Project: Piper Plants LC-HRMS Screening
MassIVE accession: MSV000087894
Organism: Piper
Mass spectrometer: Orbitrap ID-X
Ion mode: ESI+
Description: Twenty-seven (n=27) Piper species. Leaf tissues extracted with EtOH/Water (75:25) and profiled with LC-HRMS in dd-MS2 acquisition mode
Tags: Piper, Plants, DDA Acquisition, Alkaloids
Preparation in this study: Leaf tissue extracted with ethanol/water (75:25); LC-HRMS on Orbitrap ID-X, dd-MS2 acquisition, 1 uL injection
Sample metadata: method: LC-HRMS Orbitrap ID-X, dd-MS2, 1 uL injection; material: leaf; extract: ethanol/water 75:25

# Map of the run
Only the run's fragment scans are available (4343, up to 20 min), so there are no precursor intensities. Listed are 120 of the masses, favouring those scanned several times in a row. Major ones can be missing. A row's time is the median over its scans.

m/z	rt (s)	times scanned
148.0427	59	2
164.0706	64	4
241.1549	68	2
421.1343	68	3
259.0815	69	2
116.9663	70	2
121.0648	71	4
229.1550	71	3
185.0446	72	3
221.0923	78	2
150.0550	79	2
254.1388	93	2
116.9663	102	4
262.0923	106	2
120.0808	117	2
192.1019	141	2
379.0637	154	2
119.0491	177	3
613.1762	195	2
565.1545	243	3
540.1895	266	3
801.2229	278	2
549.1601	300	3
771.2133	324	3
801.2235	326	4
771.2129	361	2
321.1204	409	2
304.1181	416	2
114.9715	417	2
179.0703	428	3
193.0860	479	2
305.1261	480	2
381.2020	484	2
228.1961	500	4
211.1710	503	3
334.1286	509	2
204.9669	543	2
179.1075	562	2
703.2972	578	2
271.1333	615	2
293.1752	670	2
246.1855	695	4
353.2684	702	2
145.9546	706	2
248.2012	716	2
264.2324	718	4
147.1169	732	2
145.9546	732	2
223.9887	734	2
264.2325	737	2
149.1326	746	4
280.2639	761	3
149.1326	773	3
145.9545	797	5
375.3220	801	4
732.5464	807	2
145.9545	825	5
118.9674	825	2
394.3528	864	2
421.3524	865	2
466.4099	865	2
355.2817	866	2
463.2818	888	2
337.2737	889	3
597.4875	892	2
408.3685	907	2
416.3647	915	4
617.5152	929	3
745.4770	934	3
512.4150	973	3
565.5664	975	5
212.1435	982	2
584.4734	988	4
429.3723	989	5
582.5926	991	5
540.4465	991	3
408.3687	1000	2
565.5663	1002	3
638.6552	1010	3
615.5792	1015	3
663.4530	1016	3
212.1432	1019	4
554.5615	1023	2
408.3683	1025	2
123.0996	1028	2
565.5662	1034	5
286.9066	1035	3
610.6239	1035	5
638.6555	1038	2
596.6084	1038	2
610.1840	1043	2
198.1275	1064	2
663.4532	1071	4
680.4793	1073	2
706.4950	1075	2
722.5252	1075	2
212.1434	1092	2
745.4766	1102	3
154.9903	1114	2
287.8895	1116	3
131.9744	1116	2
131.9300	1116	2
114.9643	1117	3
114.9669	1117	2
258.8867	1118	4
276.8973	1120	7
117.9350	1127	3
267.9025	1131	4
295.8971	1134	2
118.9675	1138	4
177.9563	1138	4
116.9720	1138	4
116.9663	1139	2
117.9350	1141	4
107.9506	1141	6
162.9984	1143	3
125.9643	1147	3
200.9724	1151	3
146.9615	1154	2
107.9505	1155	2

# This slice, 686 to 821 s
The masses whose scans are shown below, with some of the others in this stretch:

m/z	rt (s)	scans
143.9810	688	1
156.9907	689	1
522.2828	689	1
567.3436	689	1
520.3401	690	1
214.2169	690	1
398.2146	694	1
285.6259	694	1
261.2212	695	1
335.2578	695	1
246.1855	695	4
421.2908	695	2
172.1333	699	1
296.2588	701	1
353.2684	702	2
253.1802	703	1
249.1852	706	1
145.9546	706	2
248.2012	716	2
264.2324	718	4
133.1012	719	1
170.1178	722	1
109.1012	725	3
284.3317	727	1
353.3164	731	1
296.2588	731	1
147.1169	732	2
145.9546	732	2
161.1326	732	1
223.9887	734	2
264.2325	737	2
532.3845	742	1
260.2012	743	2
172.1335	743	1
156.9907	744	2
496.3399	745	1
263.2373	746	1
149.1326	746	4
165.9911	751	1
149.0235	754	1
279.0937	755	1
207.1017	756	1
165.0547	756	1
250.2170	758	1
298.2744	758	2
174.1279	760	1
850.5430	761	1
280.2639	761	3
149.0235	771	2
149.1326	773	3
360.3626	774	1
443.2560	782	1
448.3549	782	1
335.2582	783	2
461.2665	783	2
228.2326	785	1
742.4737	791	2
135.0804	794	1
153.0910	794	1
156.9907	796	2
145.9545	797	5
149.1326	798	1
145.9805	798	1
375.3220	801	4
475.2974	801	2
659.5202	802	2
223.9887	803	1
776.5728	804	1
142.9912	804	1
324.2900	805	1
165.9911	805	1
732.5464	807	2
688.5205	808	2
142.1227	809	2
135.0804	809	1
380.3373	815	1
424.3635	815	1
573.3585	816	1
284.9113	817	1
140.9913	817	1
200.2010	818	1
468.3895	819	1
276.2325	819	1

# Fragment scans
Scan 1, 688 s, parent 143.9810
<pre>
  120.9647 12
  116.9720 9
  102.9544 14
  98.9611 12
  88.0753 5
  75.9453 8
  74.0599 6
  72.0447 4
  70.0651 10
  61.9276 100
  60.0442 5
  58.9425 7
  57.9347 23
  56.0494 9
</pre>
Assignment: Likely inorganic or metal-containing ion.

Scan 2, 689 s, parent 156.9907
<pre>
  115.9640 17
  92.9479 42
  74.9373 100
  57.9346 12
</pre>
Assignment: Likely inorganic or metal-containing ion.

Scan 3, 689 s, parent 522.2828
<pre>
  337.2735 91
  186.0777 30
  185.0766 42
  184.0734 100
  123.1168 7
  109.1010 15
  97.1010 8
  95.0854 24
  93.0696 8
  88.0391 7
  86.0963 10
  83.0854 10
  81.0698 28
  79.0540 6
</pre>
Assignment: Tentatively the lipid LPS 18:2 (C24H44NO9P, [M+H]+).
Annotated peaks:
  m/z 79.0540 C6H7+
  m/z 81.0698 C6H9+
  m/z 83.0854 C6H11+
  m/z 86.0963 C5H12N+
  m/z 88.0391 C3H6NO2+
  m/z 93.0696 C7H9+
  m/z 95.0854 C7H11+
  m/z 97.1010 C7H13+
  m/z 109.1010 C8H13+
  m/z 123.1168 C9H15+
  m/z 184.0734 C5H15NO4P+
  m/z 337.2735 C21H37O3+ loss of C3H8NO6P

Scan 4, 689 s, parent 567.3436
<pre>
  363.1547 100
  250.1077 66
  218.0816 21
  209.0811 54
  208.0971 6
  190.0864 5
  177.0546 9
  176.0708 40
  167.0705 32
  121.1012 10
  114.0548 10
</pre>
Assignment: Small ions: 167.0705 C9H11O3+, 121.1012 C9H13+, 114.0548 C5H8NO2+. Tentative formulas, best first: C33H47N2O6+, score 0.45. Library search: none.

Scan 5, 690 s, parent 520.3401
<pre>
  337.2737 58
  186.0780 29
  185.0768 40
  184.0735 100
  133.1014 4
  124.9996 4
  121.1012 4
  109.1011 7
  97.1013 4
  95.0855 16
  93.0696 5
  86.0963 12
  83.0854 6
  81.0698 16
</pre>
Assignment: Ion C26H51NO7P+, likely [M+H]+ of C26H50NO7P; structure open. A better scan would help confirm this.
Annotated peaks:
  m/z 81.0698 C6H9+
  m/z 83.0854 C6H11+
  m/z 86.0963 C5H12N+
  m/z 93.0696 C7H9+
  m/z 95.0855 C7H11+
  m/z 97.1013 C7H13+
  m/z 109.1011 C8H13+
  m/z 121.1012 C9H13+
  m/z 124.9996 C2H6O4P+
  m/z 133.1014 C10H13+
  m/z 184.0735 C5H15NO4P+
  m/z 337.2737 C21H37O3+ loss of C5H14NO4P

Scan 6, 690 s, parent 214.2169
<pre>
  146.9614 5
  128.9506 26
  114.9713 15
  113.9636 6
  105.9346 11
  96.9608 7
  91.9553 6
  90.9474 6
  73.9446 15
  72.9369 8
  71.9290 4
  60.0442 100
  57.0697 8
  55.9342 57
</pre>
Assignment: Likely inorganic or metal-containing ion.

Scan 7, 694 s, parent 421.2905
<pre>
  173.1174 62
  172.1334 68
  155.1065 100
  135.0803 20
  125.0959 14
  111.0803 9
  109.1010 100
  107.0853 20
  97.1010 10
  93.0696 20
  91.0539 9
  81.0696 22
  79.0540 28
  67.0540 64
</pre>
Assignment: Tentative formulas, best first: C20H41N2O7+, score 0.56. Under C20H41N2O7+: assigned ions: 173.1174 C9H17O3+, 172.1334 C9H18NO2+, 155.1065 C9H15O2+, 135.0803 C9H11O+, 125.0959 C8H13O+, 111.0803 C7H11O+, 109.1010 C8H13+, 107.0853 C8H11+, 97.1010 C7H13+, 93.0696 C7H9+, 91.0539 C7H7+, 81.0696 C6H9+, 79.0540 C6H7+, 67.0540 C5H7+. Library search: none.

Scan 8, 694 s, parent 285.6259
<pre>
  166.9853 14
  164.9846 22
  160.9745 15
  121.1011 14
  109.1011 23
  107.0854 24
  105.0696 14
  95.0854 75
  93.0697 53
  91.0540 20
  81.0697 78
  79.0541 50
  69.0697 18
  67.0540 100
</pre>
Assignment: Small ions: 81.0697 C6H9+, 79.0541 C6H7+, 69.0697 C5H9+, 67.0540 C5H7+. Formula: undetermined. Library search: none.

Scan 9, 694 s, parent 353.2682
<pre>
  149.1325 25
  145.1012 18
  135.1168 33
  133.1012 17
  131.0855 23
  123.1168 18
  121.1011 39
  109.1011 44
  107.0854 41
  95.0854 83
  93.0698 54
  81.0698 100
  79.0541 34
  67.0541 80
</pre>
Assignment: [M+H]+ of MG 18:3, C21H36O4.
Annotated peaks:
  m/z 67.0541 C5H7+
  m/z 79.0541 C6H7+
  m/z 81.0698 C6H9+
  m/z 93.0698 C7H9+
  m/z 95.0854 C7H11+
  m/z 107.0854 C8H11+
  m/z 109.1011 C8H13+
  m/z 121.1011 C9H13+
  m/z 123.1168 C9H15+
  m/z 131.0855 C10H11+
  m/z 133.1012 C10H13+
  m/z 135.1168 C10H15+
  m/z 145.1012 C11H13+
  m/z 149.1325 C11H17+

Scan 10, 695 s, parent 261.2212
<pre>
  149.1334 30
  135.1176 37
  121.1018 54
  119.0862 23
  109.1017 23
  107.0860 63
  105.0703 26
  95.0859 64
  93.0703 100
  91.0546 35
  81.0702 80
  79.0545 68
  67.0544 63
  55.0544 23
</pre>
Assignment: Composition C18H29O+; not identified further.
Annotated peaks:
  m/z 55.0544 C4H7+
  m/z 67.0544 C5H7+ loss of C13H22O
  m/z 79.0545 C6H7+ loss of C12H22O
  m/z 81.0702 C6H9+ loss of C12H20O
  m/z 91.0546 C7H7+ loss of C11H22O
  m/z 93.0703 C7H9+ loss of C11H20O
  m/z 95.0859 C7H11+ loss of C11H18O
  m/z 105.0703 C8H9+ loss of C10H20O
  m/z 107.0860 C8H11+ loss of C10H18O
  m/z 109.1017 C8H13+ loss of C10H16O
  m/z 119.0862 C9H11+ loss of C9H18O
  m/z 121.1018 C9H13+ loss of C9H16O

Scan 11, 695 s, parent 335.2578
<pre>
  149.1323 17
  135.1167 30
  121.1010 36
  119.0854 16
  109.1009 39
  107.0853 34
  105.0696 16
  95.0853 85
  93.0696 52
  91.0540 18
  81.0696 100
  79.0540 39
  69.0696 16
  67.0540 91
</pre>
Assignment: Composition C21H35O3+; not identified further.
Annotated peaks:
  m/z 67.0540 C5H7+
  m/z 69.0696 C5H9+
  m/z 79.0540 C6H7+
  m/z 81.0696 C6H9+
  m/z 91.0540 C7H7+
  m/z 93.0696 C7H9+
  m/z 95.0853 C7H11+
  m/z 105.0696 C8H9+
  m/z 107.0853 C8H11+
  m/z 109.1009 C8H13+
  m/z 119.0854 C9H11+
  m/z 121.1010 C9H13+
  m/z 135.1167 C10H15+
  m/z 149.1323 C11H17+ loss of C10H18O3

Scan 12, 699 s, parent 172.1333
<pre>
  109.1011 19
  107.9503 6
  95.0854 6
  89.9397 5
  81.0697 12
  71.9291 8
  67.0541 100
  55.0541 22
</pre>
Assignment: Composition C9H18NO2+; not identified further.
Annotated peaks:
  m/z 55.0541 C4H7+ loss of C5H11NO2
  m/z 67.0541 C5H7+ loss of C4H11NO2
  m/z 81.0697 C6H9+ loss of C3H9NO2
  m/z 95.0854 C7H11+ loss of C2H7NO2
  m/z 109.1011 C8H13+ loss of CH5NO2

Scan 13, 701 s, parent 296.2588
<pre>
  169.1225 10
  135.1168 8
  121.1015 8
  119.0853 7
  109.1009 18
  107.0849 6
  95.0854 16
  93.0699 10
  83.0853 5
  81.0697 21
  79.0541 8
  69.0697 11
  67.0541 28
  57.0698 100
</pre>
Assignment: Composition C18H34NO2+; not identified further.
Annotated peaks:
  m/z 57.0698 C4H9+
  m/z 67.0541 C5H7+
  m/z 69.0697 C5H9+
  m/z 79.0541 C6H7+
  m/z 81.0697 C6H9+
  m/z 83.0853 C6H11+
  m/z 93.0699 C7H9+
  m/z 95.0854 C7H11+
  m/z 107.0849 C8H11+ loss of C10H23NO2
  m/z 109.1009 C8H13+ loss of C10H21NO2
  m/z 119.0853 C9H11+
  m/z 121.1015 C9H13+ loss of C9H21NO2
  m/z 135.1168 C10H15+ loss of C8H19NO2
  m/z 169.1225 C10H17O2+ loss of C8H17N

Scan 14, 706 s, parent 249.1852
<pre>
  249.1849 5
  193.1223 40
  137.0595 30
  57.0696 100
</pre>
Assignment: Composition C16H25O2+; not identified further.
Annotated peaks:
  m/z 57.0696 C4H9+ loss of C12H16O2
  m/z 137.0595 C8H9O2+ loss of C8H16
  m/z 193.1223 C12H17O2+ loss of C4H8
  m/z 249.1849 C16H25O2+ precursor

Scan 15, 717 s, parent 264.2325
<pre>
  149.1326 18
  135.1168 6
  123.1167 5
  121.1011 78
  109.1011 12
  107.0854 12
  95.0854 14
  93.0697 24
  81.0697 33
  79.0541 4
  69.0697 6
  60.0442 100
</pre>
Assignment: Composition C17H30NO+; not identified further. Class: Prenol lipids.
Candidates for C17H29NO [M+H]+, with the chance of each:
  CC(=O)NC1(C)CCC(C(C)=CC=CC(C)C)CC1 0.16
  CC(=O)NC(C)(CCC=C(C)C)C1CC=C(C)CC1 (in silico) 0.06
  CC(=O)NC12CCCC(C)(CCC3C1CC3(C)C)C2 0.04
  not listed 0.74
Annotated peaks:
  m/z 60.0442 C2H6NO+
  m/z 69.0697 C5H9+ loss of C12H21NO
  m/z 79.0541 C6H7+ loss of C11H23NO
  m/z 81.0697 C6H9+ loss of C11H21NO
  m/z 93.0697 C7H9+ loss of C10H21NO
  m/z 95.0854 C7H11+ loss of C10H19NO
  m/z 107.0854 C8H11+ loss of C9H19NO
  m/z 109.1011 C8H13+ loss of C9H17NO
  m/z 121.1011 C9H13+ loss of C8H17NO
  m/z 123.1167 C9H15+ loss of C8H15NO
  m/z 135.1168 C10H15+ loss of C7H15NO
  m/z 149.1326 C11H17+ loss of C6H13NO

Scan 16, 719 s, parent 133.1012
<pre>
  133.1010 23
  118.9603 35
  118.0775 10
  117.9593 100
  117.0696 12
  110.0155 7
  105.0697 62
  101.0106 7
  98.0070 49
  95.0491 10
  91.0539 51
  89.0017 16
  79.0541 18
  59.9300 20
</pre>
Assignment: Composition C10H13+; not identified further. Some main peaks are unassigned, so the spectrum may be mixed.

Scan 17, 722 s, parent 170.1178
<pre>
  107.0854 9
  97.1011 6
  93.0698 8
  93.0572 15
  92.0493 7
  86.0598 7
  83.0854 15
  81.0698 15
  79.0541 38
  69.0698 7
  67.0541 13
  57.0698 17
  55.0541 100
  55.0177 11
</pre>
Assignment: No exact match. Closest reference: Azelaic acid, O=C(O)CCCCCCCC(=O)O ([M+H-H2O]+ 171.1016), shifted by -0.9840 (+HN -O). That gives C9H16NO2+. Reads as O replaced by NH (such as acid to amide). Treat the relationship as a lead only.
Annotated peaks:
  m/z 55.0177 C3H3O+ loss of C6H13NO
  m/z 55.0541 C4H7+ loss of C5H9NO2
  m/z 67.0541 C5H7+ loss of C4H9NO2
  m/z 69.0698 C5H9+ loss of C4H7NO2
  m/z 79.0541 C6H7+ loss of C3H9NO2
  m/z 81.0698 C6H9+ loss of C3H7NO2
  m/z 83.0854 C6H11+ loss of C3H5NO2
  m/z 86.0598 C4H8NO+ loss of C5H8O
  m/z 93.0698 C7H9+ loss of C2H7NO2
  m/z 97.1011 C7H13+ loss of C2H3NO2
  m/z 107.0854 C8H11+ loss of CH5NO2

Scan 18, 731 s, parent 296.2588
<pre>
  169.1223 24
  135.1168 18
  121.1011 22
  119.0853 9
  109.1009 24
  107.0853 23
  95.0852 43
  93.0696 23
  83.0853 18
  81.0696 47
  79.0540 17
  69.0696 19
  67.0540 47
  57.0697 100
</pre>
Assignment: Composition C18H34NO2+; not identified further.
Annotated peaks:
  m/z 57.0697 C4H9+
  m/z 67.0540 C5H7+
  m/z 69.0696 C5H9+
  m/z 79.0540 C6H7+
  m/z 81.0696 C6H9+
  m/z 83.0853 C6H11+
  m/z 93.0696 C7H9+
  m/z 95.0852 C7H11+
  m/z 107.0853 C8H11+ loss of C10H23NO2
  m/z 109.1009 C8H13+ loss of C10H21NO2
  m/z 119.0853 C9H11+
  m/z 121.1011 C9H13+ loss of C9H21NO2
  m/z 135.1168 C10H15+ loss of C8H19NO2
  m/z 169.1223 C10H17O2+ loss of C8H17N

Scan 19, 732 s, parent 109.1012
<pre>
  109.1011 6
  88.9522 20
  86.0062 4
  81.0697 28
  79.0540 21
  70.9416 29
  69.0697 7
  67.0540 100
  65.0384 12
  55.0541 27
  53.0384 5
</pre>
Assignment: Composition C8H13+; not identified further.
Annotated peaks:
  m/z 53.0384 C4H5+ loss of C4H8
  m/z 55.0541 C4H7+ loss of C4H6
  m/z 65.0384 C5H5+ loss of C3H8
  m/z 67.0540 C5H7+ loss of C3H6
  m/z 69.0697 C5H9+ loss of C3H4
  m/z 79.0540 C6H7+ loss of C2H6
  m/z 81.0697 C6H9+ loss of C2H4
  m/z 109.1011 C8H13+ precursor

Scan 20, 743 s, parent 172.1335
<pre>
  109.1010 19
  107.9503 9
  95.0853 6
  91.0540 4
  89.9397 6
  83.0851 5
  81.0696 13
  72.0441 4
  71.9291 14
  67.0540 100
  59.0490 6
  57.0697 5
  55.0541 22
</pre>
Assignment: Composition C9H18NO2+; not identified further.
Annotated peaks:
  m/z 55.0541 C4H7+ loss of C5H11NO2
  m/z 57.0697 C4H9+ loss of C5H9NO2
  m/z 59.0490 C3H7O+ loss of C6H11NO
  m/z 67.0540 C5H7+ loss of C4H11NO2
  m/z 72.0441 C3H6NO+ loss of C6H12O
  m/z 81.0696 C6H9+ loss of C3H9NO2
  m/z 83.0851 C6H11+ loss of C3H7NO2
  m/z 91.0540 C7H7+
  m/z 95.0853 C7H11+ loss of C2H7NO2
  m/z 109.1010 C8H13+ loss of CH5NO2

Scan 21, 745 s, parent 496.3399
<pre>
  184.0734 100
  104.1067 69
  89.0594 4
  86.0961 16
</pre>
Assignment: Level 3: LPC 16:0 | C24H50NO7P | [M+H]+.
Annotated peaks:
  m/z 86.0961 C5H12N+
  m/z 104.1067 C5H14NO+
  m/z 184.0734 C5H15NO4P+

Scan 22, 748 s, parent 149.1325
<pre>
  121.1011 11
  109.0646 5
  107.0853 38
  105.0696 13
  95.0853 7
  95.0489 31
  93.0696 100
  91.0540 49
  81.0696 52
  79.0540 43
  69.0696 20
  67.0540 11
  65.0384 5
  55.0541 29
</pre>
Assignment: Composition C11H17+; not identified further.
Annotated peaks:
  m/z 55.0541 C4H7+ loss of C7H10
  m/z 65.0384 C5H5+ loss of C6H12
  m/z 67.0540 C5H7+ loss of C6H10
  m/z 69.0696 C5H9+ loss of C6H8
  m/z 79.0540 C6H7+ loss of C5H10
  m/z 81.0696 C6H9+ loss of C5H8
  m/z 91.0540 C7H7+ loss of C4H10
  m/z 93.0696 C7H9+ loss of C4H8
  m/z 95.0853 C7H11+ loss of C4H6
  m/z 105.0696 C8H9+ loss of C3H8
  m/z 107.0853 C8H11+ loss of C3H6
  m/z 121.1011 C9H13+ loss of C2H4

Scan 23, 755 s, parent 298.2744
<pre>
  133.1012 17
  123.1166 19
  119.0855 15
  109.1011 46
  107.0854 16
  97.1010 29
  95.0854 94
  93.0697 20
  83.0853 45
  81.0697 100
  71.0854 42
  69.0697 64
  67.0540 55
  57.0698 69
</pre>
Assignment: Composition C18H36NO2+; not identified further.
Annotated peaks:
  m/z 57.0698 C4H9+
  m/z 67.0540 C5H7+
  m/z 69.0697 C5H9+
  m/z 71.0854 C5H11+
  m/z 81.0697 C6H9+
  m/z 83.0853 C6H11+
  m/z 93.0697 C7H9+
  m/z 95.0854 C7H11+
  m/z 97.1010 C7H13+
  m/z 107.0854 C8H11+
  m/z 109.1011 C8H13+ loss of C10H23NO2
  m/z 119.0855 C9H11+
  m/z 123.1166 C9H15+ loss of C9H21NO2
  m/z 133.1012 C10H13+

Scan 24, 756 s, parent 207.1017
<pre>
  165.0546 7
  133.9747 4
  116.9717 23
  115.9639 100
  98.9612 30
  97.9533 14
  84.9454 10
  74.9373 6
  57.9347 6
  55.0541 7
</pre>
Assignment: Ion formula probably C12H15O3+. The call may need more than this one scan. Some main peaks are unassigned, so the spectrum may be mixed.

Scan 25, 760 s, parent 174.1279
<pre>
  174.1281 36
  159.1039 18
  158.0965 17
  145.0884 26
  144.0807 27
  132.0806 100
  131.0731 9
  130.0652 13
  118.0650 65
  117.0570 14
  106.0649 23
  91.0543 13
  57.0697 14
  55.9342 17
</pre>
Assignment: Level 2: 2,2,4-Trimethyl-1,2-dihydroquinoline | C12H15N | [M+H]+ | CC1=CC(C)(C)Nc2ccccc21.
Annotated peaks:
  m/z 57.0697 C4H9+ loss of C8H7N
  m/z 91.0543 C7H7+ loss of C5H9N
  m/z 106.0649 C7H8N+ loss of C5H8
  m/z 117.0570 C8H7N+•
  m/z 118.0650 C8H8N+ loss of C4H8
  m/z 130.0652 C9H8N+ loss of C3H8
  m/z 132.0806 C9H10N+ loss of C3H6
  m/z 144.0807 C10H10N+ loss of C2H6
  m/z 145.0884 C10H11N+•
  m/z 158.0965 C11H12N+ loss of CH4
  m/z 159.1039 C11H13N+•
  m/z 174.1281 C12H16N+ precursor

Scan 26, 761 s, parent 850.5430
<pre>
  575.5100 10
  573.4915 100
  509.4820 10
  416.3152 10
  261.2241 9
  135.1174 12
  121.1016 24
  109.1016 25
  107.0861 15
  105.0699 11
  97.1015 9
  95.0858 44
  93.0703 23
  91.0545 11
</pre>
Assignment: Composition C43H81NO13P+; not identified further. Class: Glycerophospholipids.
Annotated peaks:
  m/z 91.0545 C7H7+
  m/z 93.0703 C7H9+
  m/z 95.0858 C7H11+
  m/z 97.1015 C7H13+
  m/z 105.0699 C8H9+
  m/z 107.0861 C8H11+
  m/z 109.1016 C8H13+
  m/z 121.1016 C9H13+
  m/z 135.1174 C10H15+
  m/z 416.3152 C26H42NO3+

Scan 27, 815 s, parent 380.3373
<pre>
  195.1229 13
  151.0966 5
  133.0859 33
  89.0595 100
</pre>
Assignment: Tentatively 3,6,9,12-Tetraoxatetracosan-1-ol, CCCCCCCCCCCCOCCOCCOCCOCCO or a related isomer (C20H42O5, [M+NH4]+). Class: Organooxygen compounds.
Annotated peaks:
  m/z 151.0966 C6H15O4+
  m/z 195.1229 C8H19O5+ loss of C12H27N

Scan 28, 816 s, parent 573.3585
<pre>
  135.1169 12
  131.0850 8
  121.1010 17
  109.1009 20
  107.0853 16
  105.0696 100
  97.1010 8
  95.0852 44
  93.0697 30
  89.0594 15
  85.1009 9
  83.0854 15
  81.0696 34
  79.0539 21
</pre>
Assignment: Tentative formulas, best first: C37H49O5+, score 0.76. Under C37H49O5+: fragments: 135.1169 C10H15+, 131.0850 C10H11+, 121.1010 C9H13+, 109.1009 C8H13+, 107.0853 C8H11+, 105.0696 C8H9+, 97.1010 C7H13+, 95.0852 C7H11+, 93.0697 C7H9+, 85.1009 C6H13+, 83.0854 C6H11+, 81.0696 C6H9+, 79.0539 C6H7+. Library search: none.

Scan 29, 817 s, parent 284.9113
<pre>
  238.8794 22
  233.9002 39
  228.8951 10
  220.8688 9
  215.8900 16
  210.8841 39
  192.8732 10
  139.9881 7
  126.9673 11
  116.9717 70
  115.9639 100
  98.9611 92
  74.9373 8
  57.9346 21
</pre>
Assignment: Likely inorganic or metal-containing ion.

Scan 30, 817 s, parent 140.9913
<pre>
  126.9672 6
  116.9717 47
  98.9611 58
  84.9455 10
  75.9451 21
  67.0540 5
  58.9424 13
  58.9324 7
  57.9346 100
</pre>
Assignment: Likely inorganic or metal-containing ion.

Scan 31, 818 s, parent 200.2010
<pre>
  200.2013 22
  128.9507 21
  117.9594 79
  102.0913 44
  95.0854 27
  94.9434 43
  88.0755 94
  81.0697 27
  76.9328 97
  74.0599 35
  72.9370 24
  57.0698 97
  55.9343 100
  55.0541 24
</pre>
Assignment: Ion C12H26NO+, likely [M+H]+ of C12H25NO; structure open.
Candidates for C12H25NO [M+H]+, with the chance of each:
  Dodecanamide, CCCCCCCCCCCC(N)=O 0.21
  not listed 0.79
Annotated peaks:
  m/z 55.0541 C4H7+ loss of C8H19NO
  m/z 57.0698 C4H9+ loss of C8H17NO
  m/z 74.0599 C3H8NO+ loss of C9H18
  m/z 81.0697 C6H9+
  m/z 88.0755 C4H10NO+ loss of C8H16
  m/z 95.0854 C7H11+
  m/z 102.0913 C5H12NO+ loss of C7H14
  m/z 200.2013 C12H26NO+ precursor

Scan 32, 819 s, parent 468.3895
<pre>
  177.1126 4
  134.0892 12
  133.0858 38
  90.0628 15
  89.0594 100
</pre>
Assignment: Ion C24H54NO7+, likely [M+NH4]+ of C24H50O7; structure open. Class: Organooxygen compounds.
Candidates for C24H50O7 [M+NH4]+, with the chance of each:
  Hexaethylene glycol monododecyl ether, CCCCCCCCCCCCOCCOCCOCCOCCOCCOCCO 0.19
  CCCCCCCCCCC(C)OCCOCCOCCOCCOCCOCCO (in silico) 0.06
  CCCCCCCC(CCCC)OCCOCCOCCOCCOCCOCCO 0.06
  CCCCCCCCCC(CC)OCCOCCOCCOCCOCCOCCO (in silico) 0.03
  not listed 0.66

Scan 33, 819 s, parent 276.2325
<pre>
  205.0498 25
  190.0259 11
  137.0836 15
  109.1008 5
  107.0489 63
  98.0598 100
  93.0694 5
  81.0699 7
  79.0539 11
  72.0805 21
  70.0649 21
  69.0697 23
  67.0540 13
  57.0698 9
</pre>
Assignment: Tentatively the lipid FA 14:3 amide of pyrrolidine (C18H29NO, [M+H]+).
Annotated peaks:
  m/z 57.0698 C4H9+
  m/z 67.0540 C5H7+
  m/z 69.0697 C5H9+
  m/z 70.0649 C4H8N+
  m/z 72.0805 C4H10N+
  m/z 79.0539 C6H7+ loss of C12H23NO
  m/z 81.0699 C6H9+ loss of C12H21NO
  m/z 93.0694 C7H9+ loss of C11H21NO
  m/z 98.0598 C5H8NO+ loss of C13H22
  m/z 107.0489 C7H7O+ loss of C11H23N
  m/z 109.1008 C8H13+ loss of C10H17NO
  m/z 137.0836 C8H11NO+•

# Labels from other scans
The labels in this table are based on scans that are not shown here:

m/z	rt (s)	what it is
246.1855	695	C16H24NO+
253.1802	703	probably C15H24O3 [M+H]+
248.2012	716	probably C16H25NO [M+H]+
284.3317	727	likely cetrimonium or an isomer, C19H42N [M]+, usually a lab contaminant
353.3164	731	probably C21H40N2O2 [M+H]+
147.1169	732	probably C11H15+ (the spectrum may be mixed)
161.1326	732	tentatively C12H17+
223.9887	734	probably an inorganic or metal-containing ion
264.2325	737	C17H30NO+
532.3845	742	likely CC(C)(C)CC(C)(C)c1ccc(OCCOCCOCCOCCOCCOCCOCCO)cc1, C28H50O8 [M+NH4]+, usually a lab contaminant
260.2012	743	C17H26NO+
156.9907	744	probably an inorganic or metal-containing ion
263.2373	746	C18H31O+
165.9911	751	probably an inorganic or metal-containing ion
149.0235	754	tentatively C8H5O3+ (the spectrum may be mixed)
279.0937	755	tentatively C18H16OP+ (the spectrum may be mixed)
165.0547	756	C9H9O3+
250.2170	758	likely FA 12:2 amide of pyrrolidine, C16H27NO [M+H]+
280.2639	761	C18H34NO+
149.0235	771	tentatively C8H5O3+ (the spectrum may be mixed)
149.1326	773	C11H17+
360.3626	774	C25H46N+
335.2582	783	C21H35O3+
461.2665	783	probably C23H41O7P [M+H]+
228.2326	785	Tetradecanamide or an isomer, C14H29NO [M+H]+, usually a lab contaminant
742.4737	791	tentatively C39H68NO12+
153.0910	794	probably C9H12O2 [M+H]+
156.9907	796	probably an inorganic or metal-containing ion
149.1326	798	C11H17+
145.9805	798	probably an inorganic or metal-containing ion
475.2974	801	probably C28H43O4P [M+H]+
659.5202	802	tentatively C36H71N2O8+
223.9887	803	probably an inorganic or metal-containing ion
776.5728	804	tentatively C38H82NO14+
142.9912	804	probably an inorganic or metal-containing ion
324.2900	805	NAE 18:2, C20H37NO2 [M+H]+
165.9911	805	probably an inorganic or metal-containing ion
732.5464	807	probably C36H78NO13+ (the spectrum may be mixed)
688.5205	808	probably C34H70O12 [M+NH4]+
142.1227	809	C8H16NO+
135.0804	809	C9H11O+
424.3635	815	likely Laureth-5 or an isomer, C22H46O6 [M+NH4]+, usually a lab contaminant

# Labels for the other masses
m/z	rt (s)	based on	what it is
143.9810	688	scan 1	probably an inorganic or metal-containing ion
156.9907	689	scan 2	probably an inorganic or metal-containing ion
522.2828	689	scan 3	tentatively LPS 18:2, C24H44NO9P [M+H]+
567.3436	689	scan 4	unknown
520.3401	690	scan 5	probably C26H50NO7P [M+H]+
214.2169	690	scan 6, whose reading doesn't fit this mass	unknown
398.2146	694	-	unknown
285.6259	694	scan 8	unknown
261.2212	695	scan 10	C18H29O+
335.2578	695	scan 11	C21H35O3+
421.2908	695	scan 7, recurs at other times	unknown (perhaps background, or a peak's tail)
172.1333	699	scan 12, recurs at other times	C9H18NO2+ (perhaps background, or a peak's tail)
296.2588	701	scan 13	C18H34NO2+
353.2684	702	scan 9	MG 18:3, C21H36O4 [M+H]+
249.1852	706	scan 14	C16H25O2+
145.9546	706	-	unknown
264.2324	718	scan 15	C17H30NO+
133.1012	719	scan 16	probably C10H13+ (the spectrum may be mixed)
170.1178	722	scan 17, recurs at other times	C9H16NO2+ (perhaps background, or a peak's tail)
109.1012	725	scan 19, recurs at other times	C8H13+ (perhaps background, or a peak's tail)
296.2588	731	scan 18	C18H34NO2+
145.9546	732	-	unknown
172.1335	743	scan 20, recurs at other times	C9H18NO2+ (perhaps background, or a peak's tail)
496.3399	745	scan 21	LPC 16:0, C24H50NO7P [M+H]+
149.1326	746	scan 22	C11H17+
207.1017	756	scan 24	tentatively C12H15O3+ (the spectrum may be mixed)
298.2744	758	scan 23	C18H36NO2+
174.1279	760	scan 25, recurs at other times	putatively 2,2,4-Trimethyl-1,2-dihydroquinoline, C12H15N [M+H]+, usually a lab contaminant (perhaps background, or a peak's tail)
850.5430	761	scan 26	C43H81NO13P+
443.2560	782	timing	probably [M+H-H2O]+ of the molecule that gives 461.2665 (C23H41O7P)
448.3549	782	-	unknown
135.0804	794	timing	probably [M+H-H2O]+ of the molecule that gives 153.0910 (C9H12O2)
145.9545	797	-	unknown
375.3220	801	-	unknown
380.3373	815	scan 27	tentatively 3,6,9,12-Tetraoxatetracosan-1-ol or an isomer, C20H42O5 [M+NH4]+, usually a lab contaminant
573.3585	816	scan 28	unknown
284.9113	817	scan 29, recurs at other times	probably an inorganic or metal-containing ion (perhaps background, or a peak's tail)
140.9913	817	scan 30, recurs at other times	probably an inorganic or metal-containing ion (perhaps background, or a peak's tail)
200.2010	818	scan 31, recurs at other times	probably C12H25NO [M+H]+ (perhaps background, or a peak's tail)
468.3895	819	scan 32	probably C24H50O7 [M+NH4]+, in a PEG-type series, so probably a contaminant
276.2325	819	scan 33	tentatively FA 14:3 amide of pyrrolidine, C18H29NO [M+H]+

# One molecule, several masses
- At 783 s, 2 masses probably come from one molecule, C23H41O7P: 461.2665 [M+H]+ and 443.2560 [M+H-H2O]+.
- At 794 s, 2 masses probably come from one molecule, C9H12O2: 153.0910 [M+H]+ and 135.0804 [M+H-H2O]+.